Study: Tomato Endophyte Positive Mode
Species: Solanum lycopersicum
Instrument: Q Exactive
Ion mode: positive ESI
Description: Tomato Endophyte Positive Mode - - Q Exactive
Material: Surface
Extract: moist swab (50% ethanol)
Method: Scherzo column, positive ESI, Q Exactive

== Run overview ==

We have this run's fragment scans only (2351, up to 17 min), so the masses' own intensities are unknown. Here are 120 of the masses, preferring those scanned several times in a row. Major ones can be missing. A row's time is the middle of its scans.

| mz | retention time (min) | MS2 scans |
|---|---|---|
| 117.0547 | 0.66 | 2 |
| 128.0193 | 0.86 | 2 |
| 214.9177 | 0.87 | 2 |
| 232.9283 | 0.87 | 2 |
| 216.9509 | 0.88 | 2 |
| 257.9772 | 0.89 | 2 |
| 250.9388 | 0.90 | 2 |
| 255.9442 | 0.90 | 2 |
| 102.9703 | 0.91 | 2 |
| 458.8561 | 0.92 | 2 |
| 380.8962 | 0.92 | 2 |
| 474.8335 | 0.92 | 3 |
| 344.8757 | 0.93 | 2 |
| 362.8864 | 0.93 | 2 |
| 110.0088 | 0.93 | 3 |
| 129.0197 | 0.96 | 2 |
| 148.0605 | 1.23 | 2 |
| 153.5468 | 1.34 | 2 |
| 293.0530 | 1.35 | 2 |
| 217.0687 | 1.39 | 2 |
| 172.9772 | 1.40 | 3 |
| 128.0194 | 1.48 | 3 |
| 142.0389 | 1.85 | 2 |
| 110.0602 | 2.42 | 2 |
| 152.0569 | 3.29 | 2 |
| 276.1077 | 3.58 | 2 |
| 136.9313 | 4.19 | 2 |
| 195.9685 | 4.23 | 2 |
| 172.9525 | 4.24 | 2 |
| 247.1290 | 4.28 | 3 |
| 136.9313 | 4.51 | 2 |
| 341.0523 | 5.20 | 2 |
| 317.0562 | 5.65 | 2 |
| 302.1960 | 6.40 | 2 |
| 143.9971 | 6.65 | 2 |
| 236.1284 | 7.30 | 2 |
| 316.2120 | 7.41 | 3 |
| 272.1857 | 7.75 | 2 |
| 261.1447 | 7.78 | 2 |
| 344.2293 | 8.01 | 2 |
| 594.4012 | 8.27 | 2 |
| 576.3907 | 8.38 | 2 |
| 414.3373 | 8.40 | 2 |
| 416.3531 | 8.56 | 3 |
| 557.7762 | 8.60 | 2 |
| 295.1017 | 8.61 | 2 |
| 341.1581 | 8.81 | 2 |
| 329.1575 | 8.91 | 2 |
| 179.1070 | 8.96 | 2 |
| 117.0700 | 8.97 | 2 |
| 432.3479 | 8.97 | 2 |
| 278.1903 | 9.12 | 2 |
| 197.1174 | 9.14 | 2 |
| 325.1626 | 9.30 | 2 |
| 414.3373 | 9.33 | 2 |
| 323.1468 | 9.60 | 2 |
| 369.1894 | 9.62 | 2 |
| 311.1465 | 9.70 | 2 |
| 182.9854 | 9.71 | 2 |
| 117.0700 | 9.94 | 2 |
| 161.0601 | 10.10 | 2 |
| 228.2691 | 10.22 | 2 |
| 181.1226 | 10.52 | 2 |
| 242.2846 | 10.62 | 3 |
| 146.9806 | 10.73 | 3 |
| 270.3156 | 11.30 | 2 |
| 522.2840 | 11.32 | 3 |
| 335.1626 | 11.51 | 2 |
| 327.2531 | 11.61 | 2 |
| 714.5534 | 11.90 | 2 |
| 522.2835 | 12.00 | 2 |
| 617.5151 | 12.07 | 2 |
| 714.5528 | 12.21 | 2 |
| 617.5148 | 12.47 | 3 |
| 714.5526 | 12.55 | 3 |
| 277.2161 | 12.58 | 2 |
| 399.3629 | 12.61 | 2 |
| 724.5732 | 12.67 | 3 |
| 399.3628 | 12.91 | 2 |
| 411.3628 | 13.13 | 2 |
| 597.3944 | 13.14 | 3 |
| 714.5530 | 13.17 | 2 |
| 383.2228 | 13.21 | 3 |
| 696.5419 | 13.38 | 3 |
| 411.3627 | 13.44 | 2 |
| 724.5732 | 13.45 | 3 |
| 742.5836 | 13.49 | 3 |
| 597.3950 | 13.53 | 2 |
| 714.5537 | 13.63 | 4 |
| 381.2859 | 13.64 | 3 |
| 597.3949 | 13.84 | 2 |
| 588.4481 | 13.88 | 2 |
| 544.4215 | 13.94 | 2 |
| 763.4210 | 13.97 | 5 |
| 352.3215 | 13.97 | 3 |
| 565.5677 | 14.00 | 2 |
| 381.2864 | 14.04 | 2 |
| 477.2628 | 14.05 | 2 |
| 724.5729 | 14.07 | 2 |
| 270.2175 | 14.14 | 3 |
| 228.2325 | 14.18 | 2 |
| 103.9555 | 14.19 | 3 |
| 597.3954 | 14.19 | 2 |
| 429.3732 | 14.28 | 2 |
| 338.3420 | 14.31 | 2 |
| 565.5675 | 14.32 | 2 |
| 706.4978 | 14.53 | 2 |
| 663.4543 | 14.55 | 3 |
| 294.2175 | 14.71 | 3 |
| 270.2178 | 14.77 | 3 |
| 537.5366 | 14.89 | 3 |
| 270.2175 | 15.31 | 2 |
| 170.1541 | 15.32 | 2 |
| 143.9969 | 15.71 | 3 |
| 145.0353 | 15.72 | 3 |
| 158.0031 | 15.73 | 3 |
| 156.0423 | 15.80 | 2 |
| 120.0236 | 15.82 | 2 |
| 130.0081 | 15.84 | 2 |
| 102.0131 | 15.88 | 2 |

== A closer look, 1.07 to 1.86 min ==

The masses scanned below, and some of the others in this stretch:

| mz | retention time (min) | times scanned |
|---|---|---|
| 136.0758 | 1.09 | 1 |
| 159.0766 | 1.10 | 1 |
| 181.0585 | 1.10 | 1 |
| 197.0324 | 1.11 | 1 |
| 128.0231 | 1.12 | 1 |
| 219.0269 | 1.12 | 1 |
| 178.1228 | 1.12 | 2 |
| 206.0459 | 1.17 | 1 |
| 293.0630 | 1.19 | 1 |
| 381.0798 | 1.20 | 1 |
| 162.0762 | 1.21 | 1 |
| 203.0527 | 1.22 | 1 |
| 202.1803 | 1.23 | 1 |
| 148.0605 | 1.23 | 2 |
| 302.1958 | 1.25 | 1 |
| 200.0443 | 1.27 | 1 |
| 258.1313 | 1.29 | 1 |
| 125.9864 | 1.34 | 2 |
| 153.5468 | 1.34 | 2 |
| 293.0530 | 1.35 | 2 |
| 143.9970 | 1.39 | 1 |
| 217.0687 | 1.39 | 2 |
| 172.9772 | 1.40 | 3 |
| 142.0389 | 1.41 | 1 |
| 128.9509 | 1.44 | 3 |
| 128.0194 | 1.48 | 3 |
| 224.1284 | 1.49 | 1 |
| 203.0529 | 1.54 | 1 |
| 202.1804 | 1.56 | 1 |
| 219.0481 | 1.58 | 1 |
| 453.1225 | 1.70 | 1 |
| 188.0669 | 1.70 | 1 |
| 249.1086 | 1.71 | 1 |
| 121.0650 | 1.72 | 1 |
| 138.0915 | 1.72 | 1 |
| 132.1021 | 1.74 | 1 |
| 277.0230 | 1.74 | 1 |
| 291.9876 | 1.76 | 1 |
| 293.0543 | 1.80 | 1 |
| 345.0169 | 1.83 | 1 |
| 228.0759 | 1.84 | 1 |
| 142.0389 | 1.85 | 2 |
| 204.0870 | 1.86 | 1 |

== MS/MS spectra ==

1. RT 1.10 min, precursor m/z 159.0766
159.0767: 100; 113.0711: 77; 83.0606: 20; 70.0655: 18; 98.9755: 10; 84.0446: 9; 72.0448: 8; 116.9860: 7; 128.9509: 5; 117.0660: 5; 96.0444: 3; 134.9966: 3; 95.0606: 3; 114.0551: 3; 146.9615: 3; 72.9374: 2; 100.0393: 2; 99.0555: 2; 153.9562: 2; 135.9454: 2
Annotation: Tentative: 5-hydroxyectoine (C6H10N2O3, [M+H]+), CC1=NC(C(=O)O)C(O)CN1, or a close isomer.
Peak formulas, by exact mass: 72.0448 = C3H6NO+ loss of C3H5NO2 | 83.0606 = C4H7N2+ loss of C2H4O3 | 84.0446 = C4H6NO+ loss of C2H5NO2 | 95.0606 = C5H7N2+ loss of CH2O2 + H2O | 96.0444 = C5H6NO+ loss of CH5NO2 | 99.0555 = C4H7N2O+ loss of C2H4O2 | 100.0393 = C4H6NO2+ loss of C2H5NO | 113.0711 = C5H9N2O+ loss of CH2O2 | 117.0660 = C4H9N2O2+ loss of C2H2O | 159.0767 = C6H11N2O3+ (precursor)

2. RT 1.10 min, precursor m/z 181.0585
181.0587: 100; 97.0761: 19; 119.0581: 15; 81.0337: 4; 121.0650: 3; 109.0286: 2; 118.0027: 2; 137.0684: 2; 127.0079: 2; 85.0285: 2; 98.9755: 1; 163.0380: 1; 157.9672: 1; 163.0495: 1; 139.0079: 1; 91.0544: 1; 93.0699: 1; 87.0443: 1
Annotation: Appears at about the same time as scan 1, and together they fit one molecule, C6H10N2O3, as [M+H]+ there and [M+Na]+ here. So this ion is probably C6H10N2NaO3+.
Peak formulas, by exact mass: 81.0337 = C5H5O+ | 85.0285 = C4H5O2+ loss of C2H5N2NaO | 97.0761 = C5H9N2+ loss of CHNaO3 | 109.0286 = C6H5O2+ | 119.0581 = C5H8N2Na+ loss of CH2O3 | 137.0684 = C5H10N2NaO+ loss of CO2 | 181.0587 = C6H10N2NaO3+ (precursor)
Candidates for C6H10N2O3 [M+Na]+, with the chance of each: 5-hydroxyectoine, CC1=NC(C(=O)O)C(O)CN1 0.24 | 3-hydroxy-5-imino-1-methylpyrrolidine-2-carboxylic acid, CN1C(=N)CC(O)C1C(=O)O 0.05 | CC1=NCCC(OC(=O)O)N1 0.04 | something else 0.67

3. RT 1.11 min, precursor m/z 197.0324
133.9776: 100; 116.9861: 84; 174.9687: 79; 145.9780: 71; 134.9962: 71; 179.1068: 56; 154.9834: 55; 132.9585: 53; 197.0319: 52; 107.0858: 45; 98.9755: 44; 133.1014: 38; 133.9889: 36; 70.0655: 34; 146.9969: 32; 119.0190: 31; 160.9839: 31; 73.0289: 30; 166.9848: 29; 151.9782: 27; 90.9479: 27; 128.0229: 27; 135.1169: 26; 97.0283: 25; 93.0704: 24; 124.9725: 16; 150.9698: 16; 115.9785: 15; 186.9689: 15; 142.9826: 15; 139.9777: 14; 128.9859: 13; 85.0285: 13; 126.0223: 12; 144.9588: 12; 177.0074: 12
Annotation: Comes out with scan 1, and together they fit one molecule, C6H10N2O3, as [M+H]+ there and [M+K]+ here. The ion is then C6H10KN2O3+.

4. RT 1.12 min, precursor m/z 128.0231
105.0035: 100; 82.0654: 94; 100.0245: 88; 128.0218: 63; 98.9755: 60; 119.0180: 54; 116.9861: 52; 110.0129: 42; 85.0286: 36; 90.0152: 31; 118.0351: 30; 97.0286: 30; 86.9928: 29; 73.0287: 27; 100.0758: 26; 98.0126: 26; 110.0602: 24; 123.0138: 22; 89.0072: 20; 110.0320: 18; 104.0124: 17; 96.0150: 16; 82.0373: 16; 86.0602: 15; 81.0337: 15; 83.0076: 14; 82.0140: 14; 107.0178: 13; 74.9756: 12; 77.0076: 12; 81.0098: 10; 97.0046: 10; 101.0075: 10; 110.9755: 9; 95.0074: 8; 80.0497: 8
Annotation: Precursor loses H2O to 110.0129, CH2O to 98.0126. No confident formula. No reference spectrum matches.

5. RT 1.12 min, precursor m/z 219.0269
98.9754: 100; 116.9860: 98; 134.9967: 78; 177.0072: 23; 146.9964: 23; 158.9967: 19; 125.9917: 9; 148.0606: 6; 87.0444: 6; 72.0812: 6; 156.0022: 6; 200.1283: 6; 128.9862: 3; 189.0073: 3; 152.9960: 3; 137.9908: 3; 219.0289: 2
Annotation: No confident formula. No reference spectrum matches.

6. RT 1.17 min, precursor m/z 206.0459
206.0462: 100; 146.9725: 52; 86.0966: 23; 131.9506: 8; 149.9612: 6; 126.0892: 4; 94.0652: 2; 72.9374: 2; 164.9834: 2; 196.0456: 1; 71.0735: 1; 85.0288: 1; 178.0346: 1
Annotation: [M+Na]+ of C5H13NO4S, probably choline sulfate, C[N+](C)(C)CCOS(=O)(=O)[O-]. (p = 0.76). Likely class: Organic sulfuric acids and derivatives. A better scan would help confirm this.
Peak formulas, by exact mass: 86.0966 = C5H12N+ | 126.0892 = C5H13NNaO+ (*OCC[N+](C)(C)C) | 146.9725 = C2H4NaO4S+ loss of C3H9N | 206.0462 = C5H13NNaO4S+ (precursor)
Candidates for C5H13NO4S [M+Na]+, with the chance of each: choline sulfate, C[N+](C)(C)CCOS(=O)(=O)[O-] 0.76 | something else 0.24

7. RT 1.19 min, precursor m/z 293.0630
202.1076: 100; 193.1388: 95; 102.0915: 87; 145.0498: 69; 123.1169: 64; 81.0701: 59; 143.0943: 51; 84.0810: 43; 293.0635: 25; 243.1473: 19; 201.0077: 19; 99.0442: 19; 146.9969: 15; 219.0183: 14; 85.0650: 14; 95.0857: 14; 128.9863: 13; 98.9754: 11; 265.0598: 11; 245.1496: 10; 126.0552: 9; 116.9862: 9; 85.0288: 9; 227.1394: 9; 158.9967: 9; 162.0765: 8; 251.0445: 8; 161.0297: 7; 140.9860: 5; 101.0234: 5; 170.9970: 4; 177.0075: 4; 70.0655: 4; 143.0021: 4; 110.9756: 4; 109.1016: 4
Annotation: By mass alone: 95.0857 C7H11+, 85.0650 C5H9O+, 85.0288 C4H5O2+, 84.0810 C5H10N+, 81.0701 C6H9+. No confident formula. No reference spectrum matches.

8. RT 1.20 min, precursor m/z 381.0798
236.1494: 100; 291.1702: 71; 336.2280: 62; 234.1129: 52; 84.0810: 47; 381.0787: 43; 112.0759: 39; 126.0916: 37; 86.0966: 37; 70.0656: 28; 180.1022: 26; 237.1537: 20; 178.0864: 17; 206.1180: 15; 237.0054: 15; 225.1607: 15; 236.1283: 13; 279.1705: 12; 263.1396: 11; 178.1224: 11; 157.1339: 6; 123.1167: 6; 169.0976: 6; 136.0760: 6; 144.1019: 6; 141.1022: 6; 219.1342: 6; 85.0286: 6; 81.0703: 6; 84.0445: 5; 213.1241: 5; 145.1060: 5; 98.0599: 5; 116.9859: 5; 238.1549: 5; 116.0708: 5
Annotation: By mass alone: 157.1339 C8H17N2O+, 136.0760 C8H10NO+, 123.1167 C9H15+, 86.0966 C5H12N+, 85.0286 C4H5O2+, 84.0810 C5H10N+, 84.0445 C4H6NO+, 81.0703 C6H9+, 70.0656 C4H8N+. No confident formula. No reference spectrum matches.

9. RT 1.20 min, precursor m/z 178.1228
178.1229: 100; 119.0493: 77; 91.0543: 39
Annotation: Ion formula C11H16NO+; adduct and structure open. (p = 1.00).
Peak formulas, by exact mass: 91.0543 = C7H7+ loss of C4H9NO | 119.0493 = C8H7O+ loss of C3H9N | 178.1229 = C11H16NO+ (precursor)
Candidates for C11H16NO [M]+, with the chance of each: trimethyl(phenacyl)azanium, C[N+](C)(C)CC(=O)c1ccccc1 0.28 | (2-formylphenyl)methyl-trimethylazanium, C[N+](C)(C)Cc1ccccc1C=O 0.18 | [(E)-2-(4-hydroxyphenyl)ethenyl]-trimethylazanium, C[N+](C)(C)C=Cc1ccc(O)cc1 0.13 | trimethyl-(4-methylbenzoyl)azanium, Cc1ccc(C(=O)[N+](C)(C)C)cc1 0.05 | something else 0.36

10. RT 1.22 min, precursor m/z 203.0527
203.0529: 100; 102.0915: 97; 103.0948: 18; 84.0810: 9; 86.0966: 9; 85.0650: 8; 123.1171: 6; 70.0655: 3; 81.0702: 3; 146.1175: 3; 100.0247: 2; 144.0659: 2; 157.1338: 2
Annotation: Best ion formula, uncertain: C6H12NaO6+. A better scan would help confirm this.

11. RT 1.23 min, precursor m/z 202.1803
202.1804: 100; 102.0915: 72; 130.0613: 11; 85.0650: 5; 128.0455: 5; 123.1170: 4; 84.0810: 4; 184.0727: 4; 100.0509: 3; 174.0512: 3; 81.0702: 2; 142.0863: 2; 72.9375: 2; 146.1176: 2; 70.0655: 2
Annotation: [M+H]+ of C11H23NO2, probably 4-Hydroxy-1-(2-hydroxyethyl)-2,2,6,6-tetramethylpiperidine, CC1(C)CC(O)CC(C)(C)N1CCO. (p = 0.75). Likely class: Piperidines.
Peak formulas, by exact mass: 84.0810 = C5H10N+ tetrahydropyridinium (piperidine type) | 85.0650 = C5H9O+ | 102.0915 = C5H12NO+ | 123.1170 = C9H15+ | 202.1804 = C11H24NO2+ (precursor)
Candidates for C11H23NO2 [M+H]+, with the chance of each: 4-Hydroxy-1-(2-hydroxyethyl)-2,2,6,6-tetramethylpiperidine, CC1(C)CC(O)CC(C)(C)N1CCO 0.75 | 1-hydroxy-2,2,6-trimethyl-6-propylpiperidin-4-ol, CCCC1(C)CC(O)CC(C)(C)N1O 0.03 | something else 0.22

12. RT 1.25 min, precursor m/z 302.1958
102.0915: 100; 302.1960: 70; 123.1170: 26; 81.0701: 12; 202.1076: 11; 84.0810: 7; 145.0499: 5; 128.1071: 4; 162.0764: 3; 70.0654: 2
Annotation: [M+H]+ of C15H27NO5; a weak lead is CC1(C)CC(OC(=O)CCC(=O)O)CC(C)(C)N1CCO or something close to it. (p = 0.51).
Peak formulas, by exact mass: 81.0701 = C6H9+ | 84.0810 = C5H10N+ | 102.0915 = C5H12NO+ | 123.1170 = C9H15+ | 145.0499 = C6H9O4+ | 202.1076 = C9H16NO4+ | 302.1960 = C15H28NO5+ (precursor)

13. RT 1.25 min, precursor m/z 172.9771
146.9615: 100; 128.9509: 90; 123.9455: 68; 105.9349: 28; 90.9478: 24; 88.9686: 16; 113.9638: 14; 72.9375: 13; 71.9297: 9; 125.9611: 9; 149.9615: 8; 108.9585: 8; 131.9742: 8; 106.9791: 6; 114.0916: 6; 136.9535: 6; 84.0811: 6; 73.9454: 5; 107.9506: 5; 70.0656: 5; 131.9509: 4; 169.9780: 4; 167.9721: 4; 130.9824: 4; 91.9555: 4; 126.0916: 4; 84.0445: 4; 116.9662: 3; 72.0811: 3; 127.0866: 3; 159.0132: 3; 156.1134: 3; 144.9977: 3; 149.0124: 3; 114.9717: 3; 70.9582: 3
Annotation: Likely inorganic or metal-containing ion. (p = 0.80)

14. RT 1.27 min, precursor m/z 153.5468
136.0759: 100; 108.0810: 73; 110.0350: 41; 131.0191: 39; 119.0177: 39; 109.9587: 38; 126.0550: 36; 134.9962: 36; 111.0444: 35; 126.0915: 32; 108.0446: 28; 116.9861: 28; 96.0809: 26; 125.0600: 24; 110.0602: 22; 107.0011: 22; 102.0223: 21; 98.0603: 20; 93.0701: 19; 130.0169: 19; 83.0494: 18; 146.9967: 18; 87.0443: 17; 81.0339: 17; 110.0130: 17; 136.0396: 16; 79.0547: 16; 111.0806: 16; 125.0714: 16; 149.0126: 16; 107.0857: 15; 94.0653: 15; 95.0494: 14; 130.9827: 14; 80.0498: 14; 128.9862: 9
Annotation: No confident formula. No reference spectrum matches.

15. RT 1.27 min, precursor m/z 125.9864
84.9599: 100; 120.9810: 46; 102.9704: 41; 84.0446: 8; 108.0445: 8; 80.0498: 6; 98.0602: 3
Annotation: Probably not a sample metabolite as such: calcium adduct ion, CaC3H4NO2+. (p = 0.65)

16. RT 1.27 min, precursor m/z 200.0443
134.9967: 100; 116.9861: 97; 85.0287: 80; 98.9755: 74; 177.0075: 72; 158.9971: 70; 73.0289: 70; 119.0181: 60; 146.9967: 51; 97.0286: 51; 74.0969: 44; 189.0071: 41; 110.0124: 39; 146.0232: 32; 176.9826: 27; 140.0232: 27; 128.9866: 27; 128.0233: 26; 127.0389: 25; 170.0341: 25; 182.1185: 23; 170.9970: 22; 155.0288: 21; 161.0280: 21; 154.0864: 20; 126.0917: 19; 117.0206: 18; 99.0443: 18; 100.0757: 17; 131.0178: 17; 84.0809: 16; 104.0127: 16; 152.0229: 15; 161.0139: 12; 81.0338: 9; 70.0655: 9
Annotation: Probably not a sample metabolite as such: calcium adduct ion, CaC4H13N2O3Na+. (p = 0.57)

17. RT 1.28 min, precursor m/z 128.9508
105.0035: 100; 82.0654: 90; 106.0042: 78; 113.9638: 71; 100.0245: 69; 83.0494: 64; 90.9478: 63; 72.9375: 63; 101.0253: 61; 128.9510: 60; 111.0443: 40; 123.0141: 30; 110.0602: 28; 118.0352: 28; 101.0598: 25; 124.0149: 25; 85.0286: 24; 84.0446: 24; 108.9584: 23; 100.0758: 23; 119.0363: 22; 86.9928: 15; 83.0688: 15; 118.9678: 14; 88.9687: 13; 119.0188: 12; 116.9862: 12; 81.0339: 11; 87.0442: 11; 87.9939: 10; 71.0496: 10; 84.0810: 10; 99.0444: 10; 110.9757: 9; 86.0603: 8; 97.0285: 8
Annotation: Likely inorganic or metal-containing ion. A better scan would help confirm this. (p = 0.78)

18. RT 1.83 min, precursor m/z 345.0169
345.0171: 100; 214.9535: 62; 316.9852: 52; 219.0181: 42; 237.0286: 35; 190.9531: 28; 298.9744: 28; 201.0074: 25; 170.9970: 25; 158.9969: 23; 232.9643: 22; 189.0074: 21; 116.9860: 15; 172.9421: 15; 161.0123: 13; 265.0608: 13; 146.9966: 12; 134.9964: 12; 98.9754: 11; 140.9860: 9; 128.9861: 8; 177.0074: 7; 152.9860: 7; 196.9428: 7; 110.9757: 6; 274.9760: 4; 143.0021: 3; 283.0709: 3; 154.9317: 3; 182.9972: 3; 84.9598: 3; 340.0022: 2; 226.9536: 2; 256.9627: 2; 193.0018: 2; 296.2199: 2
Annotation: Likely metal adduct ion. (p = 0.63)

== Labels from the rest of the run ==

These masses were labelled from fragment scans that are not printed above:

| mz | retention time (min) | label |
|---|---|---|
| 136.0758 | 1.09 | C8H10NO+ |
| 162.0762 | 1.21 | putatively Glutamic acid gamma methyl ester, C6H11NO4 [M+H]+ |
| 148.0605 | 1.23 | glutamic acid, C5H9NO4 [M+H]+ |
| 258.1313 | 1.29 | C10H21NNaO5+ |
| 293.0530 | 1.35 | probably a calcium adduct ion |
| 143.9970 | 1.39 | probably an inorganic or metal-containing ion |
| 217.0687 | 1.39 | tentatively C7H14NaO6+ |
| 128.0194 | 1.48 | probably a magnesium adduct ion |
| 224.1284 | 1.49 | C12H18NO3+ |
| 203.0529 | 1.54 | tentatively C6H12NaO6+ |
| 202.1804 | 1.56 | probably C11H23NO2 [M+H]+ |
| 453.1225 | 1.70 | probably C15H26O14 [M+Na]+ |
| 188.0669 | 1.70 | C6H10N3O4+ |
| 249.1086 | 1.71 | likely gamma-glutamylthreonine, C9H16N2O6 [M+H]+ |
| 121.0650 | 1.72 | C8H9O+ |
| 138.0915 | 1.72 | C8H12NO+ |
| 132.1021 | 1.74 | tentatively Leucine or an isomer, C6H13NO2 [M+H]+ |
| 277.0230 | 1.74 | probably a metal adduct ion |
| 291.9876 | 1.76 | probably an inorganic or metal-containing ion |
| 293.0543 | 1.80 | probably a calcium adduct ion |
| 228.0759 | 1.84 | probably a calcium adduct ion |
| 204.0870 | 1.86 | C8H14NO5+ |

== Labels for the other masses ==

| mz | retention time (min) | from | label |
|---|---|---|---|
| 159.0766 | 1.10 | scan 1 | tentatively 5-hydroxyectoine or an isomer, C6H10N2O3 [M+H]+ |
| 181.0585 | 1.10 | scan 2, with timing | probably [M+Na]+ of the molecule that gives 159.0766 (tentatively 5-hydroxyectoine or an isomer) |
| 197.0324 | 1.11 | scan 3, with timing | probably [M+K]+ of the molecule that gives 159.0766 (tentatively 5-hydroxyectoine or an isomer) |
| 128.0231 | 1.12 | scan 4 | not assigned |
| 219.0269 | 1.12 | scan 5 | not assigned |
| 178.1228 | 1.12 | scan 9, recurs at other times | C11H16NO+ (perhaps background, or a peak's tail) |
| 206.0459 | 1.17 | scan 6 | likely choline sulfate, C5H13NO4S [M+Na]+ |
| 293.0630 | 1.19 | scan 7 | not assigned |
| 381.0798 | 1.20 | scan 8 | not assigned |
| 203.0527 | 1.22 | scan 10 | tentatively C6H12NaO6+ |
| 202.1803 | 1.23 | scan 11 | likely 4-Hydroxy-1-(2-hydroxyethyl)-2,2,6,6-tetramethylpiperidine, C11H23NO2 [M+H]+, usually a lab contaminant |
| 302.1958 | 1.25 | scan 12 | tentatively CC1(C)CC(OC(=O)CCC(=O)O)CC(C)(C)N1CCO or an isomer, C15H27NO5 [M+H]+, usually a lab contaminant |
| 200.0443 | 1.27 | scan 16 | probably a calcium adduct ion |
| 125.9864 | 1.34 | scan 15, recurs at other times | probably a calcium adduct ion (perhaps background, or a peak's tail) |
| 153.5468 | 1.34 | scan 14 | not assigned |
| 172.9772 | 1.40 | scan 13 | probably an inorganic or metal-containing ion |
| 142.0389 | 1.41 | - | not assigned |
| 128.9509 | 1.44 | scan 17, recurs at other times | probably an inorganic or metal-containing ion (perhaps background, or a peak's tail) |
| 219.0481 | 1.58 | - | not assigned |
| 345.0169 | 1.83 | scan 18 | probably a metal adduct ion |
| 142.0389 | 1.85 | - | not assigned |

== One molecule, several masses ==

- At 1.10 min, 3 masses probably come from one molecule, tentatively 5-hydroxyectoine or an isomer (C6H10N2O3): 159.0766 [M+H]+, 181.0585 [M+Na]+ and 197.0324 [M+K]+.